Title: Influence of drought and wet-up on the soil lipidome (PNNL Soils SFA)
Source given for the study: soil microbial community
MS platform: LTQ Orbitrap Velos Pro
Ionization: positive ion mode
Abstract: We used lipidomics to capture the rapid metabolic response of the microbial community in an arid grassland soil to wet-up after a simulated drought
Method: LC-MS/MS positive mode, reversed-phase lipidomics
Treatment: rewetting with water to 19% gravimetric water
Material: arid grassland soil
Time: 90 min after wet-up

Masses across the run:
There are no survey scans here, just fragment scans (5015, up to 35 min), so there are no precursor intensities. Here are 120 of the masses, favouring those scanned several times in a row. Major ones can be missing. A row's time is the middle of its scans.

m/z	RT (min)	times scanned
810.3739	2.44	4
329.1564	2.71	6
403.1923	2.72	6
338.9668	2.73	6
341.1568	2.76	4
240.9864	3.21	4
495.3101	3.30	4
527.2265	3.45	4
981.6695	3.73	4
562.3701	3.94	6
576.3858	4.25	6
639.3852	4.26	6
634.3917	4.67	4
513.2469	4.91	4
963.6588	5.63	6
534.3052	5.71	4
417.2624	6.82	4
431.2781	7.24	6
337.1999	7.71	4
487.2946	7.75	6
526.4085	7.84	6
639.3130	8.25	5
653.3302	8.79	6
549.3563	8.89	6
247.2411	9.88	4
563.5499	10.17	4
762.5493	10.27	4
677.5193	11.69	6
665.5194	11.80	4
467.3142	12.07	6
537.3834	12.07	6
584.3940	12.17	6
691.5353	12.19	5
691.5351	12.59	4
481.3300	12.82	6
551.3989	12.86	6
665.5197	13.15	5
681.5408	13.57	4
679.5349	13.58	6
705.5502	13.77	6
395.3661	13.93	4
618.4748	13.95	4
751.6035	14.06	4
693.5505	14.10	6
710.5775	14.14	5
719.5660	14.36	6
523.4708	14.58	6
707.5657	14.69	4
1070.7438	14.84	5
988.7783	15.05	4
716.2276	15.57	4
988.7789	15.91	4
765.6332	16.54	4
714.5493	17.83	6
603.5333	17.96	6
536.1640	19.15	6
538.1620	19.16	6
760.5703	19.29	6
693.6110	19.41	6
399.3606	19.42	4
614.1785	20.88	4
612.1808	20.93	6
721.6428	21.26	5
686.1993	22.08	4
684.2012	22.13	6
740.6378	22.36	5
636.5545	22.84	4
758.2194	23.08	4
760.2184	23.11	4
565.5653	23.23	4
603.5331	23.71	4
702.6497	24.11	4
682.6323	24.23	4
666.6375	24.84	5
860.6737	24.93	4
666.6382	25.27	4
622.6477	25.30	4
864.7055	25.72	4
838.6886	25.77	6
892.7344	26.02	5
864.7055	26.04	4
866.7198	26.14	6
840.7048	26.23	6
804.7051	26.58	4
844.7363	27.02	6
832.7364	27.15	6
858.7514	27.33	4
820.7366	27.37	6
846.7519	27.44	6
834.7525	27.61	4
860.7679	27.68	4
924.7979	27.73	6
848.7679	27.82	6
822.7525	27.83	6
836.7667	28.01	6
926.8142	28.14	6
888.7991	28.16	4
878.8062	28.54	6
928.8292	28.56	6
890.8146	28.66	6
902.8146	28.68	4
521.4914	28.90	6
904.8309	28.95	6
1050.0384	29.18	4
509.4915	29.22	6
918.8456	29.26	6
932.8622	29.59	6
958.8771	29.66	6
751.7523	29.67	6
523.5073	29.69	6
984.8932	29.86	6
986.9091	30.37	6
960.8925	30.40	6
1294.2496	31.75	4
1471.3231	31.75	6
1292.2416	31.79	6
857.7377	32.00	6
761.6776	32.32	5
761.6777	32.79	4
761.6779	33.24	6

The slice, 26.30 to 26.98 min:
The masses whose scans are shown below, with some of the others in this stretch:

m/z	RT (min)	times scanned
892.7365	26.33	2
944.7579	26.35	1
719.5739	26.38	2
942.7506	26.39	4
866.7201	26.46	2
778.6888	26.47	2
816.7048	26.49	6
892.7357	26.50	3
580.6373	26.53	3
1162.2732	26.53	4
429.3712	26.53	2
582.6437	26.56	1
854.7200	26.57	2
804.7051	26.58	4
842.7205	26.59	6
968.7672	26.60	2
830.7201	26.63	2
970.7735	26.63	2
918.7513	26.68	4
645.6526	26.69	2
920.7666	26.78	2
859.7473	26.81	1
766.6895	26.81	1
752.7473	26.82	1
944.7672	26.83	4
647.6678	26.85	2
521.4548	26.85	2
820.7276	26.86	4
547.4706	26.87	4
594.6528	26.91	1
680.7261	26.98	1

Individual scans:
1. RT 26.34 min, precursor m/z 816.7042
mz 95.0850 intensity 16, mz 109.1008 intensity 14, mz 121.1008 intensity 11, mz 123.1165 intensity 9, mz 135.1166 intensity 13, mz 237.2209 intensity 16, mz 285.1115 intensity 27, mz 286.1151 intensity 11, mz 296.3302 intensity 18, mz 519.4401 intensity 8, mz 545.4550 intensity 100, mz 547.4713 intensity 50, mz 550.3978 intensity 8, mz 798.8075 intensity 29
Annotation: Level 3: TG 48:4 | C51H90O6 | [M+NH4]+.
Assigned peaks:
95.0850 C7H11+
109.1008 C8H13+
121.1008 C9H13+
123.1165 C9H15+
135.1166 C10H15+
237.2209 C16H29O+
285.1115 C17H17O4+
296.3302 C20H42N+
519.4401 C33H59O4+
545.4550 C35H61O4+
547.4713 C35H63O4+

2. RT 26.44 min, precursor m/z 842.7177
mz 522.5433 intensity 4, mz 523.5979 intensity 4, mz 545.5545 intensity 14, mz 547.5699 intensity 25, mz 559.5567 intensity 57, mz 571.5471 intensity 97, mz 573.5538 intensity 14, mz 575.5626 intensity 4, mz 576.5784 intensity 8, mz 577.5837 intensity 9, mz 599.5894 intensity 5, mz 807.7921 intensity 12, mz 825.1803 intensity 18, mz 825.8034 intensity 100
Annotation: Best ion formula, uncertain: C53H96NO6+. A better scan would help confirm this.

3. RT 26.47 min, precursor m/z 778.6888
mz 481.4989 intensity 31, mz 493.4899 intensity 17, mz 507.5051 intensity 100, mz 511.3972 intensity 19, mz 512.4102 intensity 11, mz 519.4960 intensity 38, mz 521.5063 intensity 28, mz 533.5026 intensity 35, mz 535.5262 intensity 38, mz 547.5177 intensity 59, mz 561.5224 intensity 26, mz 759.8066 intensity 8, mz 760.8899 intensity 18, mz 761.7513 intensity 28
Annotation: Composition C48H92NO6+; not identified further. A better scan would help confirm this.

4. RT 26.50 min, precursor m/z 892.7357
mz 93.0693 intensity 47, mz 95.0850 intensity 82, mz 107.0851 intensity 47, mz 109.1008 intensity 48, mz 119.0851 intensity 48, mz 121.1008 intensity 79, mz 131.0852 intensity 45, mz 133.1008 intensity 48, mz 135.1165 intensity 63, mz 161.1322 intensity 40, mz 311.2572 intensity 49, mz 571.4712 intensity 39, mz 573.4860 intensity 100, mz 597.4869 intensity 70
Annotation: triacylglycerol; TG 54:8; C57H94O6; [M+NH4]+.
Assigned peaks:
93.0693 C7H9+
95.0850 C7H11+
107.0851 C8H11+
109.1008 C8H13+
119.0851 C9H11+
121.1008 C9H13+
131.0852 C10H11+
133.1008 C10H13+
135.1165 C10H15+
161.1322 C12H17+
311.2572 C19H35O3+
571.4712 C37H63O4+
573.4860 C37H65O4+
597.4869 C39H65O4+

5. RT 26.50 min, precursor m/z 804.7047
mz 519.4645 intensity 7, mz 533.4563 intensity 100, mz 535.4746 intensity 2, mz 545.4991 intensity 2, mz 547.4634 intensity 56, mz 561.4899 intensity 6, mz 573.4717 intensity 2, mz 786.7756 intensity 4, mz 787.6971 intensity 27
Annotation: Best ion formula, uncertain: C50H94NO6+.
Assigned peaks:
533.4563 C34H61O4+

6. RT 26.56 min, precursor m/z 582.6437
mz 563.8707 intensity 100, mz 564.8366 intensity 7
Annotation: Likely inorganic or metal-containing ion. A better scan would help confirm this.

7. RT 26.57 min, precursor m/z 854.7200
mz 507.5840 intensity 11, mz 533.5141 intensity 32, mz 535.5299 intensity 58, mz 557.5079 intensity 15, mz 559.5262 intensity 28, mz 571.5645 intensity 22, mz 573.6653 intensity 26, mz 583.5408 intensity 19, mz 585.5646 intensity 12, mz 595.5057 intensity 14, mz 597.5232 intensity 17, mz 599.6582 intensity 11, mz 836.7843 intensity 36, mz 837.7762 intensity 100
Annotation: Best ion formula, uncertain: C54H96NO6+.
Assigned peaks:
507.5840 C36H75+
559.5262 C34H71O5+
571.5645 C36H75O4+
583.5408 C40H71O2+
595.5057 C40H67O3+
597.5232 C40H69O3+

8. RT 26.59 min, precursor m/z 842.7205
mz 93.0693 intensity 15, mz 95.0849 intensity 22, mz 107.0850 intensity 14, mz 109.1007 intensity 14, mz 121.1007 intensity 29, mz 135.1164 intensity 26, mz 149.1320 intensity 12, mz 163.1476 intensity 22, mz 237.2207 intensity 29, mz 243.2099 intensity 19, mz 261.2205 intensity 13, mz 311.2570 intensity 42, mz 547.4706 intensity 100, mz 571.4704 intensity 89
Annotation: Level 3: TG 50:5 | C53H92O6 | [M+NH4]+.
Assigned peaks:
93.0693 C7H9+
95.0849 C7H11+
107.0850 C8H11+
109.1007 C8H13+
121.1007 C9H13+
135.1164 C10H15+
149.1320 C11H17+
163.1476 C12H19+
237.2207 C16H29O+
243.2099 C18H27+
261.2205 C18H29O+
311.2570 C19H35O3+
547.4706 C35H63O4+
571.4704 C37H63O4+

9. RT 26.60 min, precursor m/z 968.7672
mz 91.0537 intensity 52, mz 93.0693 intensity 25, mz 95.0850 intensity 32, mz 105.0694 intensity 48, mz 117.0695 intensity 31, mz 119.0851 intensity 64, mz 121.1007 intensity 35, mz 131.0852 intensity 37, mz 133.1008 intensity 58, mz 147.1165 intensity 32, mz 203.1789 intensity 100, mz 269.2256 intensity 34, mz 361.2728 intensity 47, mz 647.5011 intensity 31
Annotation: [M+NH4]+ of TG 60:12, C63H98O6 (rule-based lipid annotation).
Assigned peaks:
91.0537 C7H7+
93.0693 C7H9+
95.0850 C7H11+
105.0694 C8H9+
117.0695 C9H9+
119.0851 C9H11+
121.1007 C9H13+
131.0852 C10H11+
133.1008 C10H13+
147.1165 C11H15+
203.1789 C15H23+
269.2256 C20H29+
361.2728 C23H37O3+
647.5011 C43H67O4+

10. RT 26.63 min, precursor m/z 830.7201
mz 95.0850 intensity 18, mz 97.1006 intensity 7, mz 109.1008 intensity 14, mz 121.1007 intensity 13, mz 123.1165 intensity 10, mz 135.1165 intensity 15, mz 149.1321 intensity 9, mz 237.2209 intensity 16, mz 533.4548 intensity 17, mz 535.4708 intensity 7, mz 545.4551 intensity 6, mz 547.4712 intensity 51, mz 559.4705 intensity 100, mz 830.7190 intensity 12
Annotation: [M+NH4]+ of TG 49:4, C52H92O6 (rule-based lipid annotation).
Assigned peaks:
95.0850 C7H11+
97.1006 C7H13+
109.1008 C8H13+
121.1007 C9H13+
123.1165 C9H15+
135.1165 C10H15+
149.1321 C11H17+
237.2209 C16H29O+
533.4548 C34H61O4+
535.4708 C34H63O4+
545.4551 C35H61O4+
547.4712 C35H63O4+
559.4705 C36H63O4+
830.7190 C52H96NO6+ (precursor)

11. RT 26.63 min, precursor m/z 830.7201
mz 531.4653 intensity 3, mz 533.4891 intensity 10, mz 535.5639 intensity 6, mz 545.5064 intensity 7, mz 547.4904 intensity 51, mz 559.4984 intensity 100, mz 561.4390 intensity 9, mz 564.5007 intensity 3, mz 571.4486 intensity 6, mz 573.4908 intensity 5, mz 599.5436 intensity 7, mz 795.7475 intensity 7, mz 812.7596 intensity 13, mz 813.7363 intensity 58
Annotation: Best ion formula, uncertain: C52H96NO6+.

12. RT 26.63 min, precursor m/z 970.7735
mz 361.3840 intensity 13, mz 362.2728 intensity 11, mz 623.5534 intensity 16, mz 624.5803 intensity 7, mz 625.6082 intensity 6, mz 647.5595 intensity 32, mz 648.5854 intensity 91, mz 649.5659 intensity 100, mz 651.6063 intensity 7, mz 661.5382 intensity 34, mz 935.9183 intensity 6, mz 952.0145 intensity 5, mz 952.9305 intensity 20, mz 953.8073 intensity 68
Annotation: Best ion formula, uncertain: C63H102NO6+. What was isolated is the M+2 isotope of that ion.

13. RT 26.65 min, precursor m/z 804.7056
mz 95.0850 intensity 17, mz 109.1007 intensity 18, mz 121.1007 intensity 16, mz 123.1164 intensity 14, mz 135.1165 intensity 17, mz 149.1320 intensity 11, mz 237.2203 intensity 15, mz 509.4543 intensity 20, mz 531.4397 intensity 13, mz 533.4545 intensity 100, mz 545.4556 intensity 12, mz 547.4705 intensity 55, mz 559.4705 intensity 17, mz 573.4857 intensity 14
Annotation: [M+NH4]+ of TG 47:3, C50H90O6 (rule-based lipid annotation).
Assigned peaks:
95.0850 C7H11+
109.1007 C8H13+
121.1007 C9H13+
123.1164 C9H15+
135.1165 C10H15+
149.1320 C11H17+
237.2203 C16H29O+
509.4543 C32H61O4+
531.4397 C34H59O4+
533.4545 C34H61O4+
545.4556 C35H61O4+
547.4705 C35H63O4+
559.4705 C36H63O4+
573.4857 C37H65O4+

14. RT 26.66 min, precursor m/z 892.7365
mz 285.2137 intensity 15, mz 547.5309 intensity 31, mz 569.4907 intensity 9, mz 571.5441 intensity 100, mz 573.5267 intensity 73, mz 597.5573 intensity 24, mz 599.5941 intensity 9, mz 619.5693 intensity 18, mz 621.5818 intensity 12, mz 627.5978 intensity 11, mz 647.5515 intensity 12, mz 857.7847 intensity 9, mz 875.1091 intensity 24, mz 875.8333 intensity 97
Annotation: Composition C57H98NO6+; not identified further. Likely class: Glycerolipids.
Assigned peaks:
569.4907 C38H65O3+
571.5441 C39H71O2+
573.5267 C41H67N+•
597.5573 C41H73O2+
599.5941 C38H79O4+
619.5693 C43H73NO+•
621.5818 C40H77O4+

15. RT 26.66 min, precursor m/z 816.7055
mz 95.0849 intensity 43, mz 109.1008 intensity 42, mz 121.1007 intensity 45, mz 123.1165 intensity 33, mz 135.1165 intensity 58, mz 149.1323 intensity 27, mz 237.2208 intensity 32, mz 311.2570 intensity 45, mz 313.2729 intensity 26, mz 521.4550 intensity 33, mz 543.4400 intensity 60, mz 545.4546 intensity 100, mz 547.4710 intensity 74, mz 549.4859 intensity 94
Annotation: triacylglycerol; TG 48:4; C51H90O6; [M+NH4]+.
Assigned peaks:
95.0849 C7H11+
109.1008 C8H13+
121.1007 C9H13+
123.1165 C9H15+
135.1165 C10H15+
149.1323 C11H17+
237.2208 C16H29O+
311.2570 C19H35O3+
313.2729 C19H37O3+
521.4550 C33H61O4+
543.4400 C35H59O4+
545.4546 C35H61O4+
547.4710 C35H63O4+
549.4859 C35H65O4+

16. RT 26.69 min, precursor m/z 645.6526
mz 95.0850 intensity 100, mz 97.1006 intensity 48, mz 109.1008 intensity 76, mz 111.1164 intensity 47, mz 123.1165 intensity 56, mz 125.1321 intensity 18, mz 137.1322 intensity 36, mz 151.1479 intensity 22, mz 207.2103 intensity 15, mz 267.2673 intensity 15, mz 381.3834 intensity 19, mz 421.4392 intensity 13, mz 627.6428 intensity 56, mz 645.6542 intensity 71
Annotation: Composition C44H85O2+; not identified further.
Assigned peaks:
95.0850 C7H11+
97.1006 C7H13+
109.1008 C8H13+
111.1164 C8H15+
123.1165 C9H15+
125.1321 C9H17+
137.1322 C10H17+
151.1479 C11H19+
207.2103 C15H27+
267.2673 C18H35O+
421.4392 C29H57O+
627.6428 C44H83O+ loss of H2O
645.6542 C44H85O2+ (precursor)

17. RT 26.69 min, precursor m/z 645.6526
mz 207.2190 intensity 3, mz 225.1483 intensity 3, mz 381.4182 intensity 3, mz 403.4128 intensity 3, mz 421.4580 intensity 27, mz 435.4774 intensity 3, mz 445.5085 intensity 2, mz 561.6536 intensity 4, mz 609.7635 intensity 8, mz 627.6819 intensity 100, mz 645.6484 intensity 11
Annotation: Composition C44H85O2+; not identified further. A better scan would help confirm this. Some main peaks are unassigned, so the spectrum may be mixed.

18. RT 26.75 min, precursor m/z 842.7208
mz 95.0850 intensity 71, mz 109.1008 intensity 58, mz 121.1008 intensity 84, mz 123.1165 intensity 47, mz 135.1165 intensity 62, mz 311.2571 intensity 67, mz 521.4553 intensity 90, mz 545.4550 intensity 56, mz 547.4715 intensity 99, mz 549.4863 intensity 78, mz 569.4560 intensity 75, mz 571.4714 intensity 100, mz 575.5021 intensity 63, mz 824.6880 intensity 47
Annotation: [M+NH4]+ of TG 50:5, C53H92O6 (rule-based lipid annotation).
Assigned peaks:
95.0850 C7H11+
109.1008 C8H13+
121.1008 C9H13+
123.1165 C9H15+
135.1165 C10H15+
311.2571 C19H35O3+
521.4553 C33H61O4+
545.4550 C35H61O4+
547.4715 C35H63O4+
549.4863 C35H65O4+
569.4560 C37H61O4+
571.4714 C37H63O4+
575.5021 C37H67O4+
824.6880 C53H92O6+•

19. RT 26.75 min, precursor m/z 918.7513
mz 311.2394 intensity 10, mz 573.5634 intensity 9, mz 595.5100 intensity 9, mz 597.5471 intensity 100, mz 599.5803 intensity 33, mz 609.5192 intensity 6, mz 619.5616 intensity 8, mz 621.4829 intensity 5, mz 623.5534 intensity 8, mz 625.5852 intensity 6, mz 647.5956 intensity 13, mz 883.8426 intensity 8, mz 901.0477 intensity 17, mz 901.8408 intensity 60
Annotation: Composition C59H100NO6+; not identified further. Likely class: Glycerolipids.
Assigned peaks:
597.5471 C40H71NO2+•
619.5616 C40H75O4+
623.5534 C46H71+
647.5956 C42H79O4+

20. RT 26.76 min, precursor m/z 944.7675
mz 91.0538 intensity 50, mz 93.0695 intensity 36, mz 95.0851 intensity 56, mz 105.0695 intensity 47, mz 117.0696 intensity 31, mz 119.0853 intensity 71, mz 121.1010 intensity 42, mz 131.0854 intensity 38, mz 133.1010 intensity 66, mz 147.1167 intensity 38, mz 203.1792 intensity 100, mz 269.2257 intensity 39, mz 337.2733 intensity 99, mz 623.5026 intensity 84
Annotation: Lipid: TG 58:10 (C61H98O6, [M+NH4]+).
Assigned peaks:
91.0538 C7H7+
93.0695 C7H9+
95.0851 C7H11+
105.0695 C8H9+
117.0696 C9H9+
119.0853 C9H11+
121.1010 C9H13+
131.0854 C10H11+
133.1010 C10H13+
147.1167 C11H15+
203.1792 C15H23+
269.2257 C20H29+
337.2733 C21H37O3+
623.5026 C41H67O4+

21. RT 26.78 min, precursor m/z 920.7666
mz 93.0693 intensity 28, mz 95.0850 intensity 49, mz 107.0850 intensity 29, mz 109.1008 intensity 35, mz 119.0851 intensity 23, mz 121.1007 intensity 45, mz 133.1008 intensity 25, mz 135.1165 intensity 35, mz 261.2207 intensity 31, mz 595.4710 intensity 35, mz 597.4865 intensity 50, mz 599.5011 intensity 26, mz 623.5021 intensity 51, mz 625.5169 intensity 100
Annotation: [M+NH4]+ of TG 56:8, C59H98O6 (rule-based lipid annotation).
Assigned peaks:
93.0693 C7H9+
95.0850 C7H11+
107.0850 C8H11+
109.1008 C8H13+
119.0851 C9H11+
121.1007 C9H13+
133.1008 C10H13+
135.1165 C10H15+
261.2207 C18H29O+
595.4710 C39H63O4+
597.4865 C39H65O4+
599.5011 C39H67O4+
623.5021 C41H67O4+
625.5169 C41H69O4+

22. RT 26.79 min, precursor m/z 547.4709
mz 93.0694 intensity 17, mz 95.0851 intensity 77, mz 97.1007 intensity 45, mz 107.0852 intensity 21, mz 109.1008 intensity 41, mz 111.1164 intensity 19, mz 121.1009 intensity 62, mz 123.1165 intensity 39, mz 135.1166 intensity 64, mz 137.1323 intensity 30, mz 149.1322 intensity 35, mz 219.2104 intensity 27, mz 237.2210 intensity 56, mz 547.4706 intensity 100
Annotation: Composition C35H63O4+; not identified further. Likely class: Glycerolipids.
Assigned peaks:
93.0694 C7H9+
95.0851 C7H11+
97.1007 C7H13+
107.0852 C8H11+
109.1008 C8H13+
111.1164 C8H15+
121.1009 C9H13+
123.1165 C9H15+
135.1166 C10H15+
137.1323 C10H17+
149.1322 C11H17+
219.2104 C16H27+
237.2210 C16H29O+
547.4706 C35H63O4+ (precursor)

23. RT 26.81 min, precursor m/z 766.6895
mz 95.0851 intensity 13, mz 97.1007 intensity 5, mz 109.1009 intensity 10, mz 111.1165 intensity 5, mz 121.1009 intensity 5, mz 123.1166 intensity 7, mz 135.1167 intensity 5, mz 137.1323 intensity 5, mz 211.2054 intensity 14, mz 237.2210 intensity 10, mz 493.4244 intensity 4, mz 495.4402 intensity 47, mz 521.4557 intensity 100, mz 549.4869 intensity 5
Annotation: triacylglycerol; TG 44:1; C47H88O6; [M+NH4]+.
Assigned peaks:
95.0851 C7H11+
97.1007 C7H13+
109.1009 C8H13+
111.1165 C8H15+
121.1009 C9H13+
123.1166 C9H15+
135.1167 C10H15+
137.1323 C10H17+
211.2054 C14H27O+
237.2210 C16H29O+
493.4244 C31H57O4+
495.4402 C31H59O4+
521.4557 C33H61O4+
549.4869 C35H65O4+

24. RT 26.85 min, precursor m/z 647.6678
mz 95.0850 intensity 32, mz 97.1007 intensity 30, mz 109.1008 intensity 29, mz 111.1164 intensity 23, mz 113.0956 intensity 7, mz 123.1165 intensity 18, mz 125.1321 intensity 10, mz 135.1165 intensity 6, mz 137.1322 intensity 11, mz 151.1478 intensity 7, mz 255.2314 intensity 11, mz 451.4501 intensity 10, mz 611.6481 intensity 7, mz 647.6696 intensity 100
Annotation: Composition C44H87O2+; not identified further.
Assigned peaks:
95.0850 C7H11+
97.1007 C7H13+
109.1008 C8H13+
111.1164 C8H15+
113.0956 C7H13O+
123.1165 C9H15+
125.1321 C9H17+
135.1165 C10H15+
137.1322 C10H17+
151.1478 C11H19+
255.2314 C16H31O2+
451.4501 C30H59O2+ loss of C14H28
611.6481 C44H83+ loss of 2 H2O
647.6696 C44H87O2+ (precursor)

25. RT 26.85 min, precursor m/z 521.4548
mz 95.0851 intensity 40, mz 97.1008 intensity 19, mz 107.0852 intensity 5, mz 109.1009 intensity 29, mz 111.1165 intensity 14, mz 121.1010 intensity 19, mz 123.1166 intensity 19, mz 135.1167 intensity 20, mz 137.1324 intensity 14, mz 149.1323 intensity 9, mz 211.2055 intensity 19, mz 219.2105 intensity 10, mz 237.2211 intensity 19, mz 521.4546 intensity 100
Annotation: Composition C33H61O4+; not identified further. Likely class: Glycerolipids.
Assigned peaks:
95.0851 C7H11+
97.1008 C7H13+
107.0852 C8H11+
109.1009 C8H13+
111.1165 C8H15+
121.1010 C9H13+
123.1166 C9H15+
135.1167 C10H15+
137.1324 C10H17+
149.1323 C11H17+
211.2055 C14H27O+
219.2105 C16H27+
237.2211 C16H29O+
521.4546 C33H61O4+ (precursor)

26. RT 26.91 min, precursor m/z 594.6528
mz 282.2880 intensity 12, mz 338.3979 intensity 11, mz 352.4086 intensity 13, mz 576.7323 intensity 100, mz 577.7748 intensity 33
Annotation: Best ion formula, uncertain: C40H84NO+.

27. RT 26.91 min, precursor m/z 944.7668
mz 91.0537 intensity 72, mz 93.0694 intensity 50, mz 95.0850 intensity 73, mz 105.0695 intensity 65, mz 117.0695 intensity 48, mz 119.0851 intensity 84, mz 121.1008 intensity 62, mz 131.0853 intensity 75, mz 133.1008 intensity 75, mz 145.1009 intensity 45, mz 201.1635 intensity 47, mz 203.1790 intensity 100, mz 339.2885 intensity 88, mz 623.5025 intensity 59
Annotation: C61H102NO6+; most likely C61H98O6 as [M+NH4]+. No structure assigned. Likely class: Glycerolipids.
Assigned peaks:
91.0537 C7H7+
93.0694 C7H9+
95.0850 C7H11+
105.0695 C8H9+
117.0695 C9H9+
119.0851 C9H11+
121.1008 C9H13+
131.0853 C10H11+
133.1008 C10H13+
145.1009 C11H13+
201.1635 C15H21+
203.1790 C15H23+
339.2885 C21H39O3+
623.5025 C41H67O4+

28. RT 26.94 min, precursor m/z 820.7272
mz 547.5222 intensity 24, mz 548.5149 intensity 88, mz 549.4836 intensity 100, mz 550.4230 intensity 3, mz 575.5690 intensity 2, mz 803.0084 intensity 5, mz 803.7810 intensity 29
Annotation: Best ion formula, uncertain: C51H96NO6+. What was isolated is the M+2 isotope of that ion.

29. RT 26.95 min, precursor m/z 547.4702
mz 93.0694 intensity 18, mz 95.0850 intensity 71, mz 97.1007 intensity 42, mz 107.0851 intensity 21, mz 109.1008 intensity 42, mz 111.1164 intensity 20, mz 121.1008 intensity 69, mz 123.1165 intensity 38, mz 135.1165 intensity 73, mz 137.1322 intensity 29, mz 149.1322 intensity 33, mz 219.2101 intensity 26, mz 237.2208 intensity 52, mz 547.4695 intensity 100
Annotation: Composition C35H63O4+; not identified further. Likely class: Glycerolipids.
Assigned peaks:
93.0694 C7H9+
95.0850 C7H11+
97.1007 C7H13+
107.0851 C8H11+
109.1008 C8H13+
111.1164 C8H15+
121.1008 C9H13+
123.1165 C9H15+
135.1165 C10H15+
137.1322 C10H17+
149.1322 C11H17+
219.2101 C16H27+
237.2208 C16H29O+
547.4695 C35H63O4+ (precursor)

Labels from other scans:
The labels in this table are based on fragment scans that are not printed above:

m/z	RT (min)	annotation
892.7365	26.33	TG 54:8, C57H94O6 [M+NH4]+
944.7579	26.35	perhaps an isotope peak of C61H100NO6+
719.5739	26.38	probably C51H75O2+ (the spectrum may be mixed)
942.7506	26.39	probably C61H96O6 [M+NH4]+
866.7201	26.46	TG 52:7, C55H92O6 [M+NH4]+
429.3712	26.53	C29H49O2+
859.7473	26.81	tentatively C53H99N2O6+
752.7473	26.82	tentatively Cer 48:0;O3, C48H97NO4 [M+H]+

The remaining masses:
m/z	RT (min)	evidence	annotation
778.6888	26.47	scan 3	probably C48H92NO6+
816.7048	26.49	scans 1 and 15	TG 48:4, C51H90O6 [M+NH4]+
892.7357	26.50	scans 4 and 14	TG 54:8, C57H94O6 [M+NH4]+
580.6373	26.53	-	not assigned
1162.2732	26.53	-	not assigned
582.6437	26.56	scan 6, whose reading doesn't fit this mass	not assigned
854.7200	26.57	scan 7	tentatively C54H96NO6+
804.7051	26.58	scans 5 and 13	TG 47:3, C50H90O6 [M+NH4]+
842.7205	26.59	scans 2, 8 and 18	TG 50:5, C53H92O6 [M+NH4]+
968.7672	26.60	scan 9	TG 60:12, C63H98O6 [M+NH4]+
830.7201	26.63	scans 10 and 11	TG 49:4, C52H92O6 [M+NH4]+
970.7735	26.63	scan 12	perhaps an isotope peak of C63H102NO6+
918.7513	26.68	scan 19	C59H100NO6+
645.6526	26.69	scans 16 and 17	C44H85O2+
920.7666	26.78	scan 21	TG 56:8, C59H98O6 [M+NH4]+
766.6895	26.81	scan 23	TG 44:1, C47H88O6 [M+NH4]+
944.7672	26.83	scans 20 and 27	TG 58:10, C61H98O6 [M+NH4]+
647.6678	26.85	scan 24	C44H87O2+
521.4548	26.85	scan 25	C33H61O4+
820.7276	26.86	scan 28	perhaps an isotope peak of C51H96NO6+
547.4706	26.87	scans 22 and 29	C35H63O4+
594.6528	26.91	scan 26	tentatively C40H84NO+
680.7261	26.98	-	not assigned